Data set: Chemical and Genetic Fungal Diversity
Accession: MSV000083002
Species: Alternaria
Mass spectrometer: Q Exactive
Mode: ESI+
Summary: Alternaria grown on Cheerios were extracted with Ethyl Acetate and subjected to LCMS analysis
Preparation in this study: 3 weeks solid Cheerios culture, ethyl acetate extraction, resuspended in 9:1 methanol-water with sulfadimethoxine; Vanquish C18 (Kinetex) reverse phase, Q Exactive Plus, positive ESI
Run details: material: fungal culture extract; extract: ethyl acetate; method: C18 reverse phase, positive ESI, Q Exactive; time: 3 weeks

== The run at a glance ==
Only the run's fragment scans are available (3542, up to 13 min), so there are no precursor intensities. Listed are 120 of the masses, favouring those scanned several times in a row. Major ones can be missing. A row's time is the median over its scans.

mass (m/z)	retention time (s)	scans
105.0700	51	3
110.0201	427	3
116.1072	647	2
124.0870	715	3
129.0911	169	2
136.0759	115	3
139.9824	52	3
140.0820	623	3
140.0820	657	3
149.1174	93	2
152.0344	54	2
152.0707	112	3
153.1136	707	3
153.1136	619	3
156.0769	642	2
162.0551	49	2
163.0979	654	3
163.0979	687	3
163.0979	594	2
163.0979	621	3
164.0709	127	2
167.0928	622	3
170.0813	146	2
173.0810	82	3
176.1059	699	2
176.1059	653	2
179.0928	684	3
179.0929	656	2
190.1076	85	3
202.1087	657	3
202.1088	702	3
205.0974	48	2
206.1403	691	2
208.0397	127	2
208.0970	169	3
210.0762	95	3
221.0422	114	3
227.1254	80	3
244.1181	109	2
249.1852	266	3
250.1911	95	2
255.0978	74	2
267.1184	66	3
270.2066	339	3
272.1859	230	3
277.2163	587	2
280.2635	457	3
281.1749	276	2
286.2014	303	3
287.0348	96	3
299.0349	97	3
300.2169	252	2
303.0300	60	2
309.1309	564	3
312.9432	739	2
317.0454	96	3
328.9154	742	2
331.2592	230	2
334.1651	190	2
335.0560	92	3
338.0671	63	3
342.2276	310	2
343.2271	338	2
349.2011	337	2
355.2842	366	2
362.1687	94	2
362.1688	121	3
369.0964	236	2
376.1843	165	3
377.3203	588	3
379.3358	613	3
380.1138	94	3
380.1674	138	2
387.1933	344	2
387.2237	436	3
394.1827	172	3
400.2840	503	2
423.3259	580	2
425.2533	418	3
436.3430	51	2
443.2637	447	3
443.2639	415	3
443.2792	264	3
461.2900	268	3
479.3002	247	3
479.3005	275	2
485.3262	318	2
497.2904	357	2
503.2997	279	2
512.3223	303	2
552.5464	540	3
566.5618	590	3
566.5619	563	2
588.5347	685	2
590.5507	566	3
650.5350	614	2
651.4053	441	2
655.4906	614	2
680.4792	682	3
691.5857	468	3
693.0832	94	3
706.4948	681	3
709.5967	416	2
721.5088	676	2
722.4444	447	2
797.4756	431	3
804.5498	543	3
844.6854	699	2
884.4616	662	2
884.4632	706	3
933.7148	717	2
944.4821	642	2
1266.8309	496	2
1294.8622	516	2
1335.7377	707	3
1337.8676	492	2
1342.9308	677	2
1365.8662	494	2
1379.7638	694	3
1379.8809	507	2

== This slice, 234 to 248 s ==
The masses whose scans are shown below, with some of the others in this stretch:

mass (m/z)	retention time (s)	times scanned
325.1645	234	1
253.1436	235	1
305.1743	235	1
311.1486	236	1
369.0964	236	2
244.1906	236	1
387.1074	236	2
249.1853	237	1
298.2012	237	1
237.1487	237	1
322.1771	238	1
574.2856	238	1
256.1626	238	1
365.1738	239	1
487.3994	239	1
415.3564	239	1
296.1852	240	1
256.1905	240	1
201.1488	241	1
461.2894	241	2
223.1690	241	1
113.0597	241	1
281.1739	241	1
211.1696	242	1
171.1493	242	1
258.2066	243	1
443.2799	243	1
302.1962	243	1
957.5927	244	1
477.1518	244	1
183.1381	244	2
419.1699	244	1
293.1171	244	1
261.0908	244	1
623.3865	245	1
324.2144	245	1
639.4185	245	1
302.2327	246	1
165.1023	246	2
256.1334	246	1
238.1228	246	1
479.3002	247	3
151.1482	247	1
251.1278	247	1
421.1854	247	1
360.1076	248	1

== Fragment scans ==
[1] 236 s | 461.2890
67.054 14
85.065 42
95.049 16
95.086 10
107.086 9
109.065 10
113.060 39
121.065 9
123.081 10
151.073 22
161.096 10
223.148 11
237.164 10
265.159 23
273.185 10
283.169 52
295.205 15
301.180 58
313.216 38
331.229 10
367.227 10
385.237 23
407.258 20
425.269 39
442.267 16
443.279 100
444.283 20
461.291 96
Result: The ion is C27H41O6+. Confidence 1.00.
Peak assignments: 67.054 C5H7+ | 85.065 C5H9O+ | 95.049 C6H7O+ | 95.086 C7H11+ | 107.086 C8H11+ | 109.065 C7H9O+ | 113.060 C6H9O2+ | 121.065 C8H9O+ | 123.081 C8H11O+ | 161.096 C11H13O+ | 223.148 C17H19+ | 237.164 C18H21+ | 273.185 C18H25O2+ | 283.169 C19H23O2+ | 295.205 C21H27O+ | 301.180 C19H25O3+ | 313.216 C21H29O2+ | 367.227 C24H31O3+ | 385.237 C24H33O4+ | 407.258 C27H35O3+ | 425.269 C27H37O4+ | 443.279 C27H39O5+ | 461.291 precursor

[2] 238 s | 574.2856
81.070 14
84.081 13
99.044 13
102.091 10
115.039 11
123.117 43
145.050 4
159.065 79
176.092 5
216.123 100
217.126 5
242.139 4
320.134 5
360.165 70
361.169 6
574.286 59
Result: Ion formula probably C27H44NO12+. Confidence 0.78.
Peak assignments: 81.070 C6H9+ | 84.081 C5H10N+ | 99.044 C5H7O2+ | 102.091 C5H12NO+ | 115.039 C5H7O3+ | 145.050 C6H9O4+ | 159.065 C7H11O4+ | 176.092 C7H14NO4+ | 216.123 C10H18NO4+ | 242.139 C12H20NO4+ | 320.134 C13H22NO8+ | 360.165 C16H26NO8+ | 574.286 precursor

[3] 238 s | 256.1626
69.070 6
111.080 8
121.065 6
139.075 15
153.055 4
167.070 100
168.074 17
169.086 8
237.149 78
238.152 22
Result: C14H23O4+; most likely C14H22O4 as [M+H]+. No structure assigned. The selected precursor is its M+1 isotope peak. Confidence 0.70.

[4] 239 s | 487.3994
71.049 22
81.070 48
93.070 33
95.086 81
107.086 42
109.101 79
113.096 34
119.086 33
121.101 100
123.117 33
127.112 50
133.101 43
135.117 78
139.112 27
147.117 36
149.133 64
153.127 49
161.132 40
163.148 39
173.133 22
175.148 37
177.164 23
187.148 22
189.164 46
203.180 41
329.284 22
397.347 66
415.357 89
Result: C28H55O6+; most likely C28H54O6 as [M+H]+. No structure assigned. Confidence 0.91. Likely class: Prenol lipids.
Peak assignments: 71.049 C4H7O+ | 81.070 C6H9+ | 93.070 C7H9+ | 95.086 C7H11+ | 107.086 C8H11+ | 109.101 C8H13+ | 113.096 C7H13O+ | 119.086 C9H11+ | 127.112 C8H15O+ | 133.101 C10H13+ | 135.117 C10H15+ | 139.112 C9H15O+ | 147.117 C11H15+ | 149.133 C11H17+ | 153.127 C10H17O+ | 161.132 C12H17+ | 163.148 C12H19+ | 173.133 C13H17+ | 175.148 C13H19+ | 177.164 C13H21+ | 187.148 C14H19+ | 189.164 C14H21+ | 203.180 C15H23+ | 397.347 C28H45O+ | 415.357 C28H47O2+

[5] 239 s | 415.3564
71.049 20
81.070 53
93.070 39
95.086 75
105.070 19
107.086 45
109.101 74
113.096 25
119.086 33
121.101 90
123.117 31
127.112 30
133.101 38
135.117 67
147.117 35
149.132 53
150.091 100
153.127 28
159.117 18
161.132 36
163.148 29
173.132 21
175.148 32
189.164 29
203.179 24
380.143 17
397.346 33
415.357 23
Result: The ion is C28H47O2+. Confidence 1.00.
Peak assignments: 71.049 C4H7O+ | 81.070 C6H9+ | 93.070 C7H9+ | 95.086 C7H11+ | 105.070 C8H9+ | 107.086 C8H11+ | 109.101 C8H13+ | 113.096 C7H13O+ | 119.086 C9H11+ | 127.112 C8H15O+ | 133.101 C10H13+ | 135.117 C10H15+ | 147.117 C11H15+ | 149.132 C11H17+ | 153.127 C10H17O+ | 159.117 C12H15+ | 161.132 C12H17+ | 163.148 C12H19+ | 173.132 C13H17+ | 175.148 C13H19+ | 189.164 C14H21+ | 203.179 C15H23+ | 397.346 C28H45O+ | 415.357 precursor

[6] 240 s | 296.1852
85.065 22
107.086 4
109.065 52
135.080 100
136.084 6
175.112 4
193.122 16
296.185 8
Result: Ion formula probably C16H26NO4+. Confidence 0.65.
Peak assignments: 85.065 C5H9O+ | 107.086 C8H11+ | 109.065 C7H9O+ | 135.080 C9H11O+ | 175.112 C12H15O+ | 193.122 C12H17O2+ | 296.185 precursor

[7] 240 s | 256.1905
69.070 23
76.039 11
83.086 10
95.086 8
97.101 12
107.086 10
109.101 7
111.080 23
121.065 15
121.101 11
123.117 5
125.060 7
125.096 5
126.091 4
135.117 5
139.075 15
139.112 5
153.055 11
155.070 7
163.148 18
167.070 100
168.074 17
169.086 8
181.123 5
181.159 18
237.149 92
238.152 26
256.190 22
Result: The ion is C14H26NO3+. Some main peaks are unassigned, so the spectrum may be mixed.

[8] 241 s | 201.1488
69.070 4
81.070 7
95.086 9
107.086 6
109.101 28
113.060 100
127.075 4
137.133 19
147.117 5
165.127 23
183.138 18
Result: C11H21O3+; most likely C11H20O3 as [M+H]+. No structure assigned. Confidence 0.97.
Peak assignments: 69.070 C5H9+ | 81.070 C6H9+ | 95.086 C7H11+ | 107.086 C8H11+ | 109.101 C8H13+ | 113.060 C6H9O2+ | 127.075 C7H11O2+ | 137.133 C10H17+ | 147.117 C11H15+ | 165.127 C11H17O+ | 183.138 C11H19O2+

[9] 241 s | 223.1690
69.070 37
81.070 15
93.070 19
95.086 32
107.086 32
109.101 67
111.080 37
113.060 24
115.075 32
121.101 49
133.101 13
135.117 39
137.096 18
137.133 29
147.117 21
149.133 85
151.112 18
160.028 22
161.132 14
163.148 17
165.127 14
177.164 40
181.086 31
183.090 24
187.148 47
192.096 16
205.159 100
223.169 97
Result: The ion is C14H23O2+. Confidence 1.00.
Peak assignments: 69.070 C5H9+ | 81.070 C6H9+ | 93.070 C7H9+ | 95.086 C7H11+ | 107.086 C8H11+ | 109.101 C8H13+ | 111.080 C7H11O+ | 113.060 C6H9O2+ | 115.075 C6H11O2+ | 133.101 C10H13+ | 135.117 C10H15+ | 137.096 C9H13O+ | 137.133 C10H17+ | 147.117 C11H15+ | 149.133 C11H17+ | 151.112 C10H15O+ | 161.132 C12H17+ | 163.148 C12H19+ | 165.127 C11H17O+ | 177.164 C13H21+ | 187.148 C14H19+ | 205.159 C14H21O+ | 223.169 precursor

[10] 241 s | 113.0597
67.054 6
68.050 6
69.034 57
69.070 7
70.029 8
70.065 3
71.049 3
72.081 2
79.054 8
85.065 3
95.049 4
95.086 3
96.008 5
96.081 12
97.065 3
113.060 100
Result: The ion is C6H9O2+. Confidence 1.00.
Peak assignments: 67.054 C5H7+ | 69.034 C4H5O+ | 69.070 C5H9+ | 71.049 C4H7O+ | 85.065 C5H9O+ | 95.049 C6H7O+ | 113.060 precursor
Possible structures for C6H10O3 [M+H-H2O]+ (probability): (Hydroxyethyl)methacrylate, C=C(C)C(=O)OCCO 39% | something else 61%

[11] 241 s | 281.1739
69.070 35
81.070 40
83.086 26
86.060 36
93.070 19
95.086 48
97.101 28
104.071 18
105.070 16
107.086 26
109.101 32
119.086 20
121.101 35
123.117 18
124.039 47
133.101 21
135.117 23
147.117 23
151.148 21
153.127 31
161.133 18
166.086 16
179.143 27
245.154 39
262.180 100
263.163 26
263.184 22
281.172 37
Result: Ion formula probably C16H25O4+. A better scan would help confirm this. Confidence 0.80.
Peak assignments: 69.070 C5H9+ | 81.070 C6H9+ | 83.086 C6H11+ | 93.070 C7H9+ | 95.086 C7H11+ | 97.101 C7H13+ | 105.070 C8H9+ | 107.086 C8H11+ | 109.101 C8H13+ | 119.086 C9H11+ | 133.101 C10H13+ | 135.117 C10H15+ | 147.117 C11H15+ | 151.148 C11H19+ | 153.127 C10H17O+ | 161.133 C12H17+ | 179.143 C12H19O+ | 245.154 C16H21O2+ | 281.172 precursor

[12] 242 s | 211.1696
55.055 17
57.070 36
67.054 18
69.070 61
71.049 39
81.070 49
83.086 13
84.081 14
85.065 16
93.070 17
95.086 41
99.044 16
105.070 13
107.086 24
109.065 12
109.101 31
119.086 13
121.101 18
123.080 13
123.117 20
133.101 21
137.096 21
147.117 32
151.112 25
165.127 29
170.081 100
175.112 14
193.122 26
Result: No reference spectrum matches. No confident formula. Precursor loses C2H6O to 165.127. By mass alone: 165.127 C11H17O+, 151.112 C10H15O+, 137.096 C9H13O+, 123.080 C8H11O+, 109.101 C8H13+, 109.065 C7H9O+, 107.086 C8H11+, 99.044 C5H7O2+, 95.086 C7H11+, 93.070 C7H9+, 85.065 C5H9O+, 83.086 C6H11+, 81.070 C6H9+, 71.049 C4H7O+, 69.070 C5H9+, 67.054 C5H7+, 57.070 C4H9+, 55.055 C4H7+.

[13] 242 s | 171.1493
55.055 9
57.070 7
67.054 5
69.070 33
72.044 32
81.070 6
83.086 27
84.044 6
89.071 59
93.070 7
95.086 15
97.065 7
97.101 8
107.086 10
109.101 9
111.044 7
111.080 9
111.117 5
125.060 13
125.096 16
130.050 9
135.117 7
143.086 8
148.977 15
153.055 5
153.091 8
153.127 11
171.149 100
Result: C9H19N2O+; most likely C9H18N2O as [M+H]+. No structure assigned. A better scan would help confirm this. Confidence 0.84.
Peak assignments: 55.055 C4H7+ | 57.070 C4H9+ | 67.054 C5H7+ | 69.070 C5H9+ | 72.044 C3H6NO+ | 81.070 C6H9+ | 83.086 C6H11+ | 84.044 C4H6NO+ | 89.071 C3H9N2O+ | 93.070 C7H9+ | 95.086 C7H11+ | 97.065 C6H9O+ | 97.101 C7H13+ | 107.086 C8H11+ | 109.101 C8H13+ | 111.080 C7H11O+ | 111.117 C8H15+ | 125.096 C8H13O+ | 171.149 precursor

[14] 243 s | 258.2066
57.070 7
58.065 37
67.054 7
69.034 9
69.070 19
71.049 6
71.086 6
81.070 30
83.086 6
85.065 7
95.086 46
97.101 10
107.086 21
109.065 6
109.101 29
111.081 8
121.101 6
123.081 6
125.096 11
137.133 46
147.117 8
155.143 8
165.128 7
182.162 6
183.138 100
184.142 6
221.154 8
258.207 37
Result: The ion is C14H28NO3+. Confidence 0.99.
Peak assignments: 57.070 C4H9+ | 67.054 C5H7+ | 69.034 C4H5O+ | 69.070 C5H9+ | 71.049 C4H7O+ | 71.086 C5H11+ | 81.070 C6H9+ | 83.086 C6H11+ | 85.065 C5H9O+ | 95.086 C7H11+ | 97.101 C7H13+ | 107.086 C8H11+ | 109.065 C7H9O+ | 109.101 C8H13+ | 111.081 C7H11O+ | 123.081 C8H11O+ | 125.096 C8H13O+ | 137.133 C10H17+ | 147.117 C11H15+ | 155.143 C10H19O+ | 165.128 C11H17O+ | 183.138 C11H19O2+ | 258.207 precursor

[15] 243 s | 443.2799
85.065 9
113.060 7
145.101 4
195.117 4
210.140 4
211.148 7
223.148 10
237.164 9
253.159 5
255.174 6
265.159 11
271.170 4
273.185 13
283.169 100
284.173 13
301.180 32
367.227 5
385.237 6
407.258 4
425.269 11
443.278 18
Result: The ion is C27H39O5+. Confidence 1.00. Likely class: Steroids and steroid derivatives.
Peak assignments: 85.065 C5H9O+ | 113.060 C6H9O2+ | 145.101 C11H13+ | 195.117 C15H15+ | 211.148 C16H19+ | 223.148 C17H19+ | 237.164 C18H21+ | 253.159 C18H21O+ | 255.174 C18H23O+ | 265.159 C19H21O+ | 271.170 C18H23O2+ | 273.185 C18H25O2+ | 283.169 C19H23O2+ | 301.180 C19H25O3+ | 367.227 C24H31O3+ | 385.237 C24H33O4+ | 407.258 C27H35O3+ | 425.269 C27H37O4+ | 443.278 precursor

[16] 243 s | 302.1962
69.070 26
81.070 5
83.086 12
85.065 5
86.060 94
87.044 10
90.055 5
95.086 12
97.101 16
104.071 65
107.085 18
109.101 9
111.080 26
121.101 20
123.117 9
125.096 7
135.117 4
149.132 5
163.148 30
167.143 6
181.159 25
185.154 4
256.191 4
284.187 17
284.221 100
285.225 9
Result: C15H28NO5+; most likely C15H27NO5 as [M+H]+. No structure assigned. Confidence 0.95.
Peak assignments: 69.070 C5H9+ | 81.070 C6H9+ | 83.086 C6H11+ | 85.065 C5H9O+ | 86.060 C4H8NO+ | 87.044 C4H7O2+ | 90.055 C3H8NO2+ | 95.086 C7H11+ | 97.101 C7H13+ | 104.071 C4H10NO2+ | 107.085 C8H11+ | 109.101 C8H13+ | 111.080 C7H11O+ | 125.096 C8H13O+ | 135.117 C10H15+ | 149.132 C11H17+ | 163.148 C12H19+ | 167.143 C11H19O+ | 181.159 C12H21O+ | 185.154 C11H21O2+ | 256.191 C14H26NO3+ | 284.187 C15H26NO4+

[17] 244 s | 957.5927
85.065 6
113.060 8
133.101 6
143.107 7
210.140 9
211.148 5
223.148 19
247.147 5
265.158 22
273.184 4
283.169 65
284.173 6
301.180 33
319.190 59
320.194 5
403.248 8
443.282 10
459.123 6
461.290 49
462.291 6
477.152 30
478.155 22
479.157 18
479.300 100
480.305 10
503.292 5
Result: Ion formula probably C54H85O14+. This ion alone may not settle the call. Confidence 0.75.
Peak assignments: 85.065 C5H9O+ | 113.060 C6H9O2+ | 133.101 C10H13+ | 143.107 C8H15O2+ | 211.148 C16H19+ | 223.148 C17H19+ | 247.147 C19H19+ | 265.158 C19H21O+ | 273.184 C18H25O2+ | 283.169 C19H23O2+ | 301.180 C19H25O3+ | 319.190 C19H27O4+ | 403.248 C24H35O5+ | 459.123 C30H19O5+ | 461.290 C27H41O6+ | 479.157 C23H27O11+ | 479.300 C27H43O7+

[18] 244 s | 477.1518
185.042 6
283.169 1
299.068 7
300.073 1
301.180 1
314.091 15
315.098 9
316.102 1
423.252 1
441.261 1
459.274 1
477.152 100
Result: C25H26NaO8+; most likely C25H26O8 as [M+Na]+. No structure assigned. Confidence 0.92. Likely class: Benzene and substituted derivatives.
Peak assignments: 185.042 C6H10NaO5+ | 283.169 C19H23O2+ | 299.068 C18H12NaO3+ | 314.091 C19H15NaO3+• | 315.098 C19H16NaO3+ | 477.152 precursor
Possible structures for C25H26O8 [M+Na]+ (probability): Methyl-terfestatin A, COc1c(OC2OC(CO)C(O)C(O)C2O)c(-c2ccccc2)cc(O)c1-c1ccccc1 24% | COc1cc(-c2ccccc2)c(OC2OC(CO)C(O)C(O)C2O)c(O)c1-c1ccccc1 4% | something else 72%

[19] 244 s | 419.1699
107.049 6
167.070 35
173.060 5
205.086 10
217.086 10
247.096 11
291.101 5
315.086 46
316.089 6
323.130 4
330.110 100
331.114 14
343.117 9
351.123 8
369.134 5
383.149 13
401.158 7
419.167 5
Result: [M+H]+ of C22H26O8; best candidate, uncertain: syringaresinol, COc1cc(C2OCC3C(c4cc(OC)c(O)c(OC)c4)OCC23)cc(OC)c1O. Confidence 0.67.
Peak assignments: 107.049 C7H7O+ | 167.070 C9H11O3+ | 173.060 C11H9O2+ | 205.086 C12H13O3+ | 217.086 C13H13O3+ | 247.096 C14H15O4+ | 291.101 C19H15O3+ | 315.086 C17H15O6+ | 330.110 C18H18O6+• | 343.117 C19H19O6+ | 351.123 C21H19O5+ | 369.134 C21H21O6+ | 383.149 C22H23O6+ | 419.167 precursor
Possible structures for C22H26O8 [M+H]+ (probability): syringaresinol, COc1cc(C2OCC3C(c4cc(OC)c(O)c(OC)c4)OCC23)cc(OC)c1O 67% | something else 33%

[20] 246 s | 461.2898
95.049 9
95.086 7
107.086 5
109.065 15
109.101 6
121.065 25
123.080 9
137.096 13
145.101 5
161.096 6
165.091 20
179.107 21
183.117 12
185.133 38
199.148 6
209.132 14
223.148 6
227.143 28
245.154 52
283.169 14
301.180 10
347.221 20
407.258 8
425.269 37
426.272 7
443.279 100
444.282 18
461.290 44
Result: The ion is C27H41O6+. Confidence 1.00.
Peak assignments: 95.049 C6H7O+ | 95.086 C7H11+ | 107.086 C8H11+ | 109.065 C7H9O+ | 109.101 C8H13+ | 121.065 C8H9O+ | 123.080 C8H11O+ | 137.096 C9H13O+ | 145.101 C11H13+ | 161.096 C11H13O+ | 165.091 C10H13O2+ | 179.107 C11H15O2+ | 183.117 C14H15+ | 185.133 C14H17+ | 199.148 C15H19+ | 209.132 C16H17+ | 223.148 C17H19+ | 227.143 C16H19O+ | 245.154 C16H21O2+ | 283.169 C19H23O2+ | 301.180 C19H25O3+ | 347.221 C21H31O4+ | 407.258 C27H35O3+ | 425.269 C27H37O4+ | 443.279 C27H39O5+ | 461.290 precursor

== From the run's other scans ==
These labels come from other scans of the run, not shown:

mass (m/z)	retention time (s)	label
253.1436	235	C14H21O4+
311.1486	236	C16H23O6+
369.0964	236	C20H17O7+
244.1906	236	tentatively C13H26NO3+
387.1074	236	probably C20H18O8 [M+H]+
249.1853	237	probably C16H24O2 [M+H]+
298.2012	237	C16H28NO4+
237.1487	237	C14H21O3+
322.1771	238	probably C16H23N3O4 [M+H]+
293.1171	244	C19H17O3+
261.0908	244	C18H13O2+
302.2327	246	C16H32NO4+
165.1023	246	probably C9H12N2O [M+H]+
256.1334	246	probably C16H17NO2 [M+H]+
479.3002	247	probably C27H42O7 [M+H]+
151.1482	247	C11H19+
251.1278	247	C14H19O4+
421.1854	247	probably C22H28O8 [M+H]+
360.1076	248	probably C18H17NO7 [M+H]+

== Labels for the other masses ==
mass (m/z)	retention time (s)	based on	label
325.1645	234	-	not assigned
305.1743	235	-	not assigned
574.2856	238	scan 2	tentatively C27H44NO12+
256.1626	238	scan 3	perhaps an isotope peak of C14H23O4+
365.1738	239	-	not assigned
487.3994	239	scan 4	probably C28H54O6 [M+H]+
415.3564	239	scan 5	C28H47O2+
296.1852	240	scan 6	tentatively C16H26NO4+
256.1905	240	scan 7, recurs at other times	probably C14H26NO3+ (the spectrum may be mixed) (perhaps background, or a peak's tail)
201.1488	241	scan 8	probably C11H20O3 [M+H]+
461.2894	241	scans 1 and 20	C27H41O6+
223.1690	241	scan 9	C14H23O2+
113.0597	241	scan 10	C6H9O2+
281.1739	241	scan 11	tentatively C16H25O4+
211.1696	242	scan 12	not assigned
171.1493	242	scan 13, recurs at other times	probably C9H18N2O [M+H]+ (perhaps background, or a peak's tail)
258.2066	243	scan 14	C14H28NO3+
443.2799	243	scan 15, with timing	probably [M+H-2H2O]+ of the molecule that gives 479.3002 (C27H42O7)
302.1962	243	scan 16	probably C15H27NO5 [M+H]+
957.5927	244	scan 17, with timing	probably [2M+H]+ of the molecule that gives 479.3002 (C27H42O7)
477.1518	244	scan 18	probably C25H26O8 [M+Na]+
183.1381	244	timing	probably [M+H-H2O]+ of the molecule that gives 201.1488 (C11H20O3)
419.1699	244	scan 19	tentatively syringaresinol, C22H26O8 [M+H]+
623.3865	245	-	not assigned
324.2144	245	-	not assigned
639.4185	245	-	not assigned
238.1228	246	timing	probably [M+H-H2O]+ of the molecule that gives 256.1334 (C16H17NO2)

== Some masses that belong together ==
- At 241 s, 2 masses probably come from one molecule, C11H20O3: 201.1488 [M+H]+ and 183.1381 [M+H-H2O]+.
- At 246 s, 2 masses probably come from one molecule, C16H17NO2: 256.1334 [M+H]+ and 238.1228 [M+H-H2O]+.
- At 247 s, 3 masses probably come from one molecule, C27H42O7: 479.3002 [M+H]+, 443.2799 [M+H-2H2O]+ and 957.5927 [2M+H]+.